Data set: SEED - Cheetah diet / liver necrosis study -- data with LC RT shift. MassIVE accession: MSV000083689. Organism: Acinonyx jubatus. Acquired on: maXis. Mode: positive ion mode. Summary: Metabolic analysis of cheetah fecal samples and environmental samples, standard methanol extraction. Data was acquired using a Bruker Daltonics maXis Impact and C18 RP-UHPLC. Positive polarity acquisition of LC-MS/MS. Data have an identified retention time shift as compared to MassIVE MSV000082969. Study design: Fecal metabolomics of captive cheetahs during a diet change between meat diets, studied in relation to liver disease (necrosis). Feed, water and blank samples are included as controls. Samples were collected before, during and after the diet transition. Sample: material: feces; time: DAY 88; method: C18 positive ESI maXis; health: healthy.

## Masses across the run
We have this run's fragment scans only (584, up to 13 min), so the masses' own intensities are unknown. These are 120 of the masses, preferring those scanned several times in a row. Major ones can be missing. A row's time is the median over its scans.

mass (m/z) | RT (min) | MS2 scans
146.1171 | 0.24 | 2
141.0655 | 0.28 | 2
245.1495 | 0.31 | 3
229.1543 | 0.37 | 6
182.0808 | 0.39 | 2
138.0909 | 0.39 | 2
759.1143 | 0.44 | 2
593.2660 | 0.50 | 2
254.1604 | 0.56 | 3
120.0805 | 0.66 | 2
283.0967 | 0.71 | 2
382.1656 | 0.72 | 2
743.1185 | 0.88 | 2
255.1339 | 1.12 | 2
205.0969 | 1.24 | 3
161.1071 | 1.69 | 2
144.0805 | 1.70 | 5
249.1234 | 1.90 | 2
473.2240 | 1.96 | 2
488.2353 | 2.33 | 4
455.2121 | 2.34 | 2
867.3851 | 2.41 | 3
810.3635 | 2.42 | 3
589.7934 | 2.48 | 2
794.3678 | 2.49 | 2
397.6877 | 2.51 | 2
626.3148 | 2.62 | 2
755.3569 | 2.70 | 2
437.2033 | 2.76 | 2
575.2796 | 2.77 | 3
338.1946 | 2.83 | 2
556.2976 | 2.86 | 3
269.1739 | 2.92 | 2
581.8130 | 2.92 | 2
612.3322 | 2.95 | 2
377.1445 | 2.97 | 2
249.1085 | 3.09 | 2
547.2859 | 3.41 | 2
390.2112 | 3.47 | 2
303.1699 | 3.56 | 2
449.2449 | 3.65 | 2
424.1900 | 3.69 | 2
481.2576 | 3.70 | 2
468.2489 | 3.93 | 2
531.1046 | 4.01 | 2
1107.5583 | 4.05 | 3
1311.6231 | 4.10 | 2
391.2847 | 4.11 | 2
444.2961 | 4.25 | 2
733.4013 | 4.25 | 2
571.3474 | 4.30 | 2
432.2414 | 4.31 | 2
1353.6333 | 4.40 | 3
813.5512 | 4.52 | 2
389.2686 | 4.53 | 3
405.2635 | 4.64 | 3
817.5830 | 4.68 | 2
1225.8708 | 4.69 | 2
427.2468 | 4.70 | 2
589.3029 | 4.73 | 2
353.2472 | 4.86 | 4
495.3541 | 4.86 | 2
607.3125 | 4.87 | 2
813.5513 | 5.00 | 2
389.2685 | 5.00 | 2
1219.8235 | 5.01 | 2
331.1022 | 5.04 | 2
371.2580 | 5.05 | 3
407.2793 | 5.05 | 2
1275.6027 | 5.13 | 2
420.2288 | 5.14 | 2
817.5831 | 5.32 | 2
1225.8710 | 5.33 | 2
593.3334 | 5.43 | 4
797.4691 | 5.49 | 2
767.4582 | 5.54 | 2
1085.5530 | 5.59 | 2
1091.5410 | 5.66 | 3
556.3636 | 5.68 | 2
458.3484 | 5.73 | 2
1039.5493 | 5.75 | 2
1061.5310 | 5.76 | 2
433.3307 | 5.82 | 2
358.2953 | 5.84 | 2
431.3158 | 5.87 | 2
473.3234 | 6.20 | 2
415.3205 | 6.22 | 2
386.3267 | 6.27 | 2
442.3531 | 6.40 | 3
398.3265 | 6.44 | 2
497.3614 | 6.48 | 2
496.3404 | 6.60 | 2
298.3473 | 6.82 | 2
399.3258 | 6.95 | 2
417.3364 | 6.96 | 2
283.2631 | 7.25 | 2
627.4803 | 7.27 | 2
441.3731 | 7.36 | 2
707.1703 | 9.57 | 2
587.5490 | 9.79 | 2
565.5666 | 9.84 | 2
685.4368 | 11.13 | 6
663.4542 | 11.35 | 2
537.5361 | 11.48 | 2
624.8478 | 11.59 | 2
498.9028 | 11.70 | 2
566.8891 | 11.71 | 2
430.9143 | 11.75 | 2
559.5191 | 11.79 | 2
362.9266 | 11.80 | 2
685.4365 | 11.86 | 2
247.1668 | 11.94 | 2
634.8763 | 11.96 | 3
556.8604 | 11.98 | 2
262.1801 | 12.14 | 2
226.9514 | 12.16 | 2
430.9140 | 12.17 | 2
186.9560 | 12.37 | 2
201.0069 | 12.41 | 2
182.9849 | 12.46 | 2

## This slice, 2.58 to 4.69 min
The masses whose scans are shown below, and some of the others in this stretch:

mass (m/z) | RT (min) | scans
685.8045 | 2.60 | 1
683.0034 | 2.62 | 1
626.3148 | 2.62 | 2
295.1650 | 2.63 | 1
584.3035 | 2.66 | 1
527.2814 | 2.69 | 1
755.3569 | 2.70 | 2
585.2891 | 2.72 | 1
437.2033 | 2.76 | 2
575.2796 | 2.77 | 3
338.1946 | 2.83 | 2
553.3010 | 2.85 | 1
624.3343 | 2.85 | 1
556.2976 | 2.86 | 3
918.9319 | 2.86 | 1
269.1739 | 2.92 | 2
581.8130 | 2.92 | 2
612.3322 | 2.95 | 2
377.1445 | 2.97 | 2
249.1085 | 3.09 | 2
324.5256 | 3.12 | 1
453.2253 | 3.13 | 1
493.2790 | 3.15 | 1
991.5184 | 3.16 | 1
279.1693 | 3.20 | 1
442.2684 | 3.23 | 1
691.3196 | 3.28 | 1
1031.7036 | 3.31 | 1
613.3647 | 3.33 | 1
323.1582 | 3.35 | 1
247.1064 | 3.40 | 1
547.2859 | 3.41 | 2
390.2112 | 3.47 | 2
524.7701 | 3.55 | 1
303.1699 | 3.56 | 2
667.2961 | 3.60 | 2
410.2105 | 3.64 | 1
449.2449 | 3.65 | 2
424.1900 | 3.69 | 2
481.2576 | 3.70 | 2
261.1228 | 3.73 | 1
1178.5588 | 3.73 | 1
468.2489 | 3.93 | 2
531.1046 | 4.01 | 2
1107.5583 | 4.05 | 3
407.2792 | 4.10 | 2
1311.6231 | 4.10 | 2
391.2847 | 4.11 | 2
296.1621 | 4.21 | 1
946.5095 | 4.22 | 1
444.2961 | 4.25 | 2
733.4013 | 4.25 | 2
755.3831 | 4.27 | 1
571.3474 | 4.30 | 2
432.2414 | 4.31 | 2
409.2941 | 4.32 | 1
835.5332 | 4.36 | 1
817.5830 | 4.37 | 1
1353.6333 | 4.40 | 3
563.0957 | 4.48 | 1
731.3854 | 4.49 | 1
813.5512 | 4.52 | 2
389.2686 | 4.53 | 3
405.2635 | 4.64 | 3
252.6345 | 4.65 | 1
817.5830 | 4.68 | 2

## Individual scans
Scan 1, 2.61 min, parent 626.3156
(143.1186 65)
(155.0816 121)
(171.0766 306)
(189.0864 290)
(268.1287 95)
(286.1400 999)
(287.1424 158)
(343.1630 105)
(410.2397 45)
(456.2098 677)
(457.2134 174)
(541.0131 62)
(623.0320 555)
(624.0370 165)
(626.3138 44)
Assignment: Tentative composition C27H44N7O10+. Estimated probability 0.59.

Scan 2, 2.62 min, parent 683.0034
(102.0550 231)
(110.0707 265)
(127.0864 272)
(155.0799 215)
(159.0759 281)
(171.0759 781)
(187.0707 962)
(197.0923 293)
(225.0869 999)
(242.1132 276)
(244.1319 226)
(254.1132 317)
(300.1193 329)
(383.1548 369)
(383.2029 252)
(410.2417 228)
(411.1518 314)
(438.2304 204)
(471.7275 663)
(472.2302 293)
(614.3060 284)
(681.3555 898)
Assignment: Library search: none. Formula: undetermined. By mass alone: 171.0759 C7H11N2O3+, 159.0759 C6H11N2O3+, 127.0864 C6H11N2O+, 110.0707 C5H8N3+, 102.0550 C4H8NO2+. Possible markers: 110.0707 (histidine immonium).

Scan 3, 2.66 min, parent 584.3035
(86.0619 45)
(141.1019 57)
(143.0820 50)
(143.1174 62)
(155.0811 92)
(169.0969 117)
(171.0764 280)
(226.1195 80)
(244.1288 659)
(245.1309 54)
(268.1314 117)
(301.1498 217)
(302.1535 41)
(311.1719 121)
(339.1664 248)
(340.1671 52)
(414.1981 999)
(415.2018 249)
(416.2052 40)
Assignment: Tentative composition C25H42N7O9+. Estimated probability 0.64.

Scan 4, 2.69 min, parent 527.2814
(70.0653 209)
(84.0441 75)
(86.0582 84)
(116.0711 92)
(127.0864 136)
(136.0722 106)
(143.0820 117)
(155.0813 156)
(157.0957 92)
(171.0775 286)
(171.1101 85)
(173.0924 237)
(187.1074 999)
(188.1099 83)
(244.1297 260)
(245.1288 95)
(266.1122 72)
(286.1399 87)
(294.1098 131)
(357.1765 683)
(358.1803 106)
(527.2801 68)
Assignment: C23H39N6O8+; most likely C23H38N6O8 as [M+H]+. No structure assigned. Estimated probability 0.82.

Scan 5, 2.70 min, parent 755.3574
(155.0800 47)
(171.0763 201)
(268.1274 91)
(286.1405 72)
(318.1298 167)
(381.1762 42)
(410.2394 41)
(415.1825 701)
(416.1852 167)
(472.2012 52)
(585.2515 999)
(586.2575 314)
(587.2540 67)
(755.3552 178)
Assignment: Tentative composition C32H51N8O13+. Estimated probability 0.68.

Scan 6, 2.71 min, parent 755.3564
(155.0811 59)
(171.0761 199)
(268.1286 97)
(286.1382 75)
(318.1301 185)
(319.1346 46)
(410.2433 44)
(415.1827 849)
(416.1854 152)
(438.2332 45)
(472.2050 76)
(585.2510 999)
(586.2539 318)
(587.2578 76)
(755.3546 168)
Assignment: Tentative composition C32H51N8O13+. Estimated probability 0.68.

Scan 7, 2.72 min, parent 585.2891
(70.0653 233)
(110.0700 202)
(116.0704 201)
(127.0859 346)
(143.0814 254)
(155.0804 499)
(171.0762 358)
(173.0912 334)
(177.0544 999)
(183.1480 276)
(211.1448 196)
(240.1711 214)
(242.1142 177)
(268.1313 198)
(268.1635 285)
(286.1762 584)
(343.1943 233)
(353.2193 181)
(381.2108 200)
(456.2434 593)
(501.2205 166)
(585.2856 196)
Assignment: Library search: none. Formula: undetermined. By mass alone: 173.0912 C7H13N2O3+, 171.0762 C7H11N2O3+, 143.0814 C6H11N2O2+, 116.0704 C5H10NO2+, 70.0653 C4H8N+. Possible markers: 70.0653 (proline immonium).

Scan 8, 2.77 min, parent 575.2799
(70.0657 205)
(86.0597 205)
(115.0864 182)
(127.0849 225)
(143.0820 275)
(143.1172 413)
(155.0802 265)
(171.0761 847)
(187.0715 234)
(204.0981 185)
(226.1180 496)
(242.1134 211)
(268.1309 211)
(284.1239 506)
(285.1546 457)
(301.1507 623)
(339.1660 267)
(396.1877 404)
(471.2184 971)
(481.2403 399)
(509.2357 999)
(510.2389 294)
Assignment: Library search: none. Formula: undetermined. By mass alone: 171.0761 C7H11N2O3+, 115.0864 C5H11N2O+, 86.0597 C4H8NO+, 70.0657 C4H8N+. Possible markers: 70.0657 (proline immonium).

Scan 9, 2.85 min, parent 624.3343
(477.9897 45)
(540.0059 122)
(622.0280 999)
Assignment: Tentative composition C26H47N7NaO9+. Another ion of the same compound would help confirm this. Some main peaks are unassigned, so the spectrum may be mixed.

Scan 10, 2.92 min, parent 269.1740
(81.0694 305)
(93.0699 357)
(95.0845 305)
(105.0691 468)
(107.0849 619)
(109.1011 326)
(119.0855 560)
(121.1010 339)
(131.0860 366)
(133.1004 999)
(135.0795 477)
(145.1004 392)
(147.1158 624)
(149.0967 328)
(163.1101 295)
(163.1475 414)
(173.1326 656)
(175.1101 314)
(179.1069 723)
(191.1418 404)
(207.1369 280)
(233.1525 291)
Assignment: Level 3: related to the [M+H]+ ion of artemisinin, CC1CCC2C(C)C(=O)OC3OC4(C)CCC1C32OO4, with +H2 -O (-13.9793 Da). Formula C15H24O4, [M+H]+. Treat the relationship as a lead only.

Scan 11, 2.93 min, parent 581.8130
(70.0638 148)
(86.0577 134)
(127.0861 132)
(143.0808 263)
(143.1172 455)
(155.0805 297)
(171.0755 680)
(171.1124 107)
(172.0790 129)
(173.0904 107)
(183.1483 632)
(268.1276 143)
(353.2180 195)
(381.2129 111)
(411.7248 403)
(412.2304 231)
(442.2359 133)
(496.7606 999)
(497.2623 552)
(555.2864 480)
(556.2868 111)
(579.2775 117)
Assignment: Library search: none. Formula: undetermined. By mass alone: 171.1124 C8H15N2O2+, 171.0755 C7H11N2O3+, 143.0808 C6H11N2O2+.

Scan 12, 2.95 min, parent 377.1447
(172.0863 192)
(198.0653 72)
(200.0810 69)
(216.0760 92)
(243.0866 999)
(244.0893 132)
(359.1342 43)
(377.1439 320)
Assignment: C17H20N4O6, seen as [M+H]+. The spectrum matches Riboflavin, Cc1cc2nc3c(=O)[nH]c(=O)nc-3n(CC(O)C(O)C(O)CO)c2cc1C (MSI level 2). (Organoheterocyclic compounds / Pteridines and derivatives)

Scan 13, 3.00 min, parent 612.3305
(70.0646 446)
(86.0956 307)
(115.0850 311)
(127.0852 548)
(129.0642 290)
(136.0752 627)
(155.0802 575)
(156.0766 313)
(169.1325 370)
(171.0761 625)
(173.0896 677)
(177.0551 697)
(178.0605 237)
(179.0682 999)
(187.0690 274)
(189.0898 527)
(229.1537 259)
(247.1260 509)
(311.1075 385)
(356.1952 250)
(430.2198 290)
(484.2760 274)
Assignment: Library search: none. Formula: undetermined. By mass alone: 171.0761 C7H11N2O3+, 136.0752 C8H10NO+, 86.0956 C5H12N+, 70.0646 C4H8N+. Possible markers: 136.0752 (tyrosine immonium), 86.0956 (leucine or isoleucine immonium), 70.0646 (proline immonium).

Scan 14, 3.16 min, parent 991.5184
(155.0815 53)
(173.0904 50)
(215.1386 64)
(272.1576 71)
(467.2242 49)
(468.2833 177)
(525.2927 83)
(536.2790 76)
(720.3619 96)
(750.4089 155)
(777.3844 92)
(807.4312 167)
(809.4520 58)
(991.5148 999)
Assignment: C42H72N12NaO14+; most likely C21H36N6O7 as [2M+Na]+. No structure assigned. Another ion of the same compound would help confirm this. Estimated probability 0.71.

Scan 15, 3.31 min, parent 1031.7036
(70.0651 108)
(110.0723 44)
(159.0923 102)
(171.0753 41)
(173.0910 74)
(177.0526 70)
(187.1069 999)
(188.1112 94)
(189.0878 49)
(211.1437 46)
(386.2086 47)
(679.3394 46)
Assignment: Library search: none. Formula: undetermined. By mass alone: 173.0910 C7H13N2O3+, 70.0651 C4H8N+.

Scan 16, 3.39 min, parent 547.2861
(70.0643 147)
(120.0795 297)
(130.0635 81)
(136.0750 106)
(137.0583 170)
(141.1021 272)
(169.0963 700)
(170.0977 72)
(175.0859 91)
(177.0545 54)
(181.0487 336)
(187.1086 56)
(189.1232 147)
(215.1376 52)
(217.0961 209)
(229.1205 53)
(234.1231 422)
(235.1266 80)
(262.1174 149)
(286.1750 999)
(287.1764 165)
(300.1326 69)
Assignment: C26H39N6O7+; most likely C26H38N6O7 as [M+H]+. No structure assigned. Estimated probability 0.96. Class: Polypeptides.
Candidates for C26H38N6O7 [M+H]+, with the chance of each:
- 23% CC(NC(=O)C1CCCN1C(=O)C(Cc1ccccc1)NC(=O)C(N)CC(N)=O)C(=O)NC(C(=O)O)C(C)C (in silico)
- 77% something else

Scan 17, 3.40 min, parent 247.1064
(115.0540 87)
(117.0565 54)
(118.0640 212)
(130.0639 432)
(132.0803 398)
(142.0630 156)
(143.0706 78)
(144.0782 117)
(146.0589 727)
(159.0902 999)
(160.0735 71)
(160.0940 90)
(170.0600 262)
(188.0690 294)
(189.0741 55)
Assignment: Tentative composition C13H15N2O3+. Another ion of the same compound would help confirm this. Estimated probability 0.74.

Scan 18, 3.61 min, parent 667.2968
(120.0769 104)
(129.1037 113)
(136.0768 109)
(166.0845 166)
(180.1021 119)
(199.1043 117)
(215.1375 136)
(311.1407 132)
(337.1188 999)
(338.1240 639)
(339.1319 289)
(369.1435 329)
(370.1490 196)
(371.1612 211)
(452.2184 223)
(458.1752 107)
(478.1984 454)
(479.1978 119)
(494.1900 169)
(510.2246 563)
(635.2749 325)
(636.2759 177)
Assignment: C34H43N4O10+; most likely C34H42N4O10 as [M+H]+. No structure assigned. Estimated probability 0.91. Class: Tetrapyrroles and derivatives.
Candidates for C34H42N4O10 [M+H]+, with the chance of each:
- 16% COC(=O)C1C(=O)c2c([nH]c(CC3NC(=O)C(C)=C3CCO)c2C)C1c1[nH]c(CC2NC(=O)C(C(O)CO)=C2C)c(C)c1CCC(=O)O (in silico)
- 84% something else

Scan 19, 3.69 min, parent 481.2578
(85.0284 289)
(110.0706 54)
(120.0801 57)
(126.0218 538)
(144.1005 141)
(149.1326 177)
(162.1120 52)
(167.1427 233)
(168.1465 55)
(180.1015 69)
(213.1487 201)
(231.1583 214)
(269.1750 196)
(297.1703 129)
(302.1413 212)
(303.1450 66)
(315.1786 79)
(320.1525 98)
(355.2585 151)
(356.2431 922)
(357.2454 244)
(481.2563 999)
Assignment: C21H41N2O8S+; most likely C21H40N2O8S as [M+H]+. No structure assigned. Estimated probability 0.95. Class: Fatty Acyls.
Candidates for C21H40N2O8S [M+H]+, with the chance of each:
- 22% C[N+](C)(C)CC(CC(=O)[O-])OC(=O)CCCCCCCCCCC(=O)NCCS(=O)(=O)O (in silico)
- 78% something else

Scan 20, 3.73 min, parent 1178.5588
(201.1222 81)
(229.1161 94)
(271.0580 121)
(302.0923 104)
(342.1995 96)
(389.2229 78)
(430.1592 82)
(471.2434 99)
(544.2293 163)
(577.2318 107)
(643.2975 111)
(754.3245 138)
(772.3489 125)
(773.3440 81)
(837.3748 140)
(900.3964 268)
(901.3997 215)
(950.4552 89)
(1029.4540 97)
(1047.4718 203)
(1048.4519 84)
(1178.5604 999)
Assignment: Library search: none. Formula: undetermined.

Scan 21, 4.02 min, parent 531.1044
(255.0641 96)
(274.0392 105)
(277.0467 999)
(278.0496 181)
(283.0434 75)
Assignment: Ion formula C30H20NaO8+; adduct and structure open. Estimated probability 0.99.

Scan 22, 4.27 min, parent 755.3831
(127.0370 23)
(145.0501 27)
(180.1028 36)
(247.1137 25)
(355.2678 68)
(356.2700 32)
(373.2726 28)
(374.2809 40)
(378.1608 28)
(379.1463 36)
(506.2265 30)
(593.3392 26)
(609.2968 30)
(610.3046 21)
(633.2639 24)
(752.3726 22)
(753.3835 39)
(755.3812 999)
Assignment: Ion formula C36H60NaO15+; adduct and structure open. Another ion of the same compound would help confirm this.

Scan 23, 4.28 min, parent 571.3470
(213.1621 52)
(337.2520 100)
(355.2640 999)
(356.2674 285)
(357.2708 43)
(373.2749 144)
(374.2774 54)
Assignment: Ion formula C30H51O10+; adduct and structure open. A better scan would help confirm this. Some main peaks are unassigned, so the spectrum may be mixed.

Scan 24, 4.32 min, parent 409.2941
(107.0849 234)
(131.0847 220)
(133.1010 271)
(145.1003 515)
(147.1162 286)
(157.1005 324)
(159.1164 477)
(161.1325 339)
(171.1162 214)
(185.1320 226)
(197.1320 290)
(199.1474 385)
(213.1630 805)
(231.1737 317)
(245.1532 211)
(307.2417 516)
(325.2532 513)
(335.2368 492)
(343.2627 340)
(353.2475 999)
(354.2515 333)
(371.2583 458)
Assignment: Tentative composition C24H41O5+. Estimated probability 0.80. Class: Steroids and steroid derivatives.

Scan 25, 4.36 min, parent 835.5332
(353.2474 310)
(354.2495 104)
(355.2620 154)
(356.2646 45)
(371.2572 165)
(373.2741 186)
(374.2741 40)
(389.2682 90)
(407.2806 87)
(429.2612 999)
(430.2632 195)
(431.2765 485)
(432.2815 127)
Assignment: Tentative composition C48H76NaO10+. Estimated probability 0.85. Class: Steroids and steroid derivatives.

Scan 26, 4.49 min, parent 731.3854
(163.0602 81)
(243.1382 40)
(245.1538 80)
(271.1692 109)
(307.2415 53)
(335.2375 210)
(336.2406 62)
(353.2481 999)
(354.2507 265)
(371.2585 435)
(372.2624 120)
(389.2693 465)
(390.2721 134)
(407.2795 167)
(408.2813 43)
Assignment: C36H59O15+; most likely C36H58O15 as [M+H]+. No structure assigned. Estimated probability 0.82. Class: Steroids and steroid derivatives.
Candidates for C36H58O15 [M+H]+, with the chance of each:
- 7% CC(CCC(=O)O)C1CCC2C3C(O)CC4CC(OC5OC(CO)C(OC6OC(CO)C(O)C(O)C6O)C(O)C5O)CCC4(C)C3CC(=O)C12C (in silico)
- 4% CC(CCC(=O)OC1OC(COC2OC(CO)C(O)C(O)C2O)C(O)C(O)C1O)C1CCC2C3C(=O)CC4CC(O)CCC4(C)C3CC(O)C12C (in silico)
- 89% something else

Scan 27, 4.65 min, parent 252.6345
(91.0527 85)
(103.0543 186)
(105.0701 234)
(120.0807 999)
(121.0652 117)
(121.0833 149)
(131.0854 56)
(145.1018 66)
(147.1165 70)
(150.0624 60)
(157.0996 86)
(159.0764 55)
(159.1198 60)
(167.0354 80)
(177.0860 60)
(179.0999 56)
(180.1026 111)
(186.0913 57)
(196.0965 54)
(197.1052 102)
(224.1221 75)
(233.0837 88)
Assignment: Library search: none. Formula: undetermined.

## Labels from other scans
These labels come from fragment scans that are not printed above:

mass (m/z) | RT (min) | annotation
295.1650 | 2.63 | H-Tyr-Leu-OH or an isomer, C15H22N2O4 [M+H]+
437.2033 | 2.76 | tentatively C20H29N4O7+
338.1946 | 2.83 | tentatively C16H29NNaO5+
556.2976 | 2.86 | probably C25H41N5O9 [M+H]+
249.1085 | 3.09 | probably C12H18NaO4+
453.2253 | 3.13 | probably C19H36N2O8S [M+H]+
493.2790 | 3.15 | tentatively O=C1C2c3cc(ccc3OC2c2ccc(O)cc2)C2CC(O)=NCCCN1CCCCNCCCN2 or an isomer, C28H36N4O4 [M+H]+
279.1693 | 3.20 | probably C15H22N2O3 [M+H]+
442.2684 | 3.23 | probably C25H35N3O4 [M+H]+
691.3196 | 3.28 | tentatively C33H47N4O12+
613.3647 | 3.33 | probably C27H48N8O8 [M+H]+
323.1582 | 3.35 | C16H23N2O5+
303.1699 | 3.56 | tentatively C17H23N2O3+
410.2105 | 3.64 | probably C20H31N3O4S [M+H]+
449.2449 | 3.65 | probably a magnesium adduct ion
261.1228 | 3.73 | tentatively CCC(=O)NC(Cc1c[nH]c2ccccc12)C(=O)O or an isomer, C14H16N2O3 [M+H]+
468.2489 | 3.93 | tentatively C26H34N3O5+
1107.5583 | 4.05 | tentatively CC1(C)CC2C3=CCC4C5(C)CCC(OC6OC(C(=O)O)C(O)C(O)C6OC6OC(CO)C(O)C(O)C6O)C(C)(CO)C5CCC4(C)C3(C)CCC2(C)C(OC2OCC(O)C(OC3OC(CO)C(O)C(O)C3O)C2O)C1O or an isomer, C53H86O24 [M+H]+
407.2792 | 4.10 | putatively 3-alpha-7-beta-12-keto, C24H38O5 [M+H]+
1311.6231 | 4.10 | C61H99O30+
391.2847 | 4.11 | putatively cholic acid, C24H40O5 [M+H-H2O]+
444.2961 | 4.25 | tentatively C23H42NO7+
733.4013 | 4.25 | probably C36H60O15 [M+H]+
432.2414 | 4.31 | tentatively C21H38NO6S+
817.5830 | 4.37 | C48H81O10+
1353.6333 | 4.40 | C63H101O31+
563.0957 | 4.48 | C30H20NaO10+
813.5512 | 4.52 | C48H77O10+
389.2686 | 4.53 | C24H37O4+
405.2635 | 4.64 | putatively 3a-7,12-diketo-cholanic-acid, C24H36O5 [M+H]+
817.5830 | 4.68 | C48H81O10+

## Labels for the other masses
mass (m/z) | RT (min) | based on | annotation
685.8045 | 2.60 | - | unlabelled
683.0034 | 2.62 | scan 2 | unlabelled
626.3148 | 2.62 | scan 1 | tentatively C27H44N7O10+
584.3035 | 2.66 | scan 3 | tentatively C25H42N7O9+
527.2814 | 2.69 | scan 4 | probably C23H38N6O8 [M+H]+
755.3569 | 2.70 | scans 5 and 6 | tentatively C32H51N8O13+
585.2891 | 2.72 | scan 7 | unlabelled
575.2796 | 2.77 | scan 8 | unlabelled
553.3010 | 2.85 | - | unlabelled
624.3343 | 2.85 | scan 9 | tentatively C26H47N7NaO9+ (the spectrum may be mixed)
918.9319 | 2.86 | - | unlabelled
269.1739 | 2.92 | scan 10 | probably C15H24O4 [M+H]+
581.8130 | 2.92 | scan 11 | unlabelled
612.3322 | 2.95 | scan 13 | unlabelled
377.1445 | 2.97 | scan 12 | putatively Riboflavin, C17H20N4O6 [M+H]+
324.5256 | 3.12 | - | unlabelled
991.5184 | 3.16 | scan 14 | probably C21H36N6O7 [2M+Na]+
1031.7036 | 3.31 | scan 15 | unlabelled
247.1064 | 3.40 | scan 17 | tentatively C13H15N2O3+
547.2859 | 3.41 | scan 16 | probably C26H38N6O7 [M+H]+
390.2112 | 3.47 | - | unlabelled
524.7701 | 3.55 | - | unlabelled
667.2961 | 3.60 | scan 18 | probably C34H42N4O10 [M+H]+
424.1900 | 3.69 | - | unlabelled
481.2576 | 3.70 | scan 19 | probably C21H40N2O8S [M+H]+
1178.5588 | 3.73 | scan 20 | unlabelled
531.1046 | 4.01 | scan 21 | C30H20NaO8+
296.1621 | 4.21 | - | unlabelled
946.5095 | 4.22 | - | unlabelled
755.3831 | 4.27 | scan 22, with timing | probably [M+Na]+ of the molecule that gives 733.4013 (C36H60O15)
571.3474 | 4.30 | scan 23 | probably C30H51O10+ (the spectrum may be mixed)
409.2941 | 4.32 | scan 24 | tentatively C24H41O5+
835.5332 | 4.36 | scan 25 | tentatively C48H76NaO10+
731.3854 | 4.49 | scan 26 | probably C36H58O15 [M+H]+
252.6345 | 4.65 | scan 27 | unlabelled

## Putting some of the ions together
- At 4.25 min, 2 masses probably come from one molecule, C36H60O15: 733.4013 [M+H]+ and 755.3831 [M+Na]+.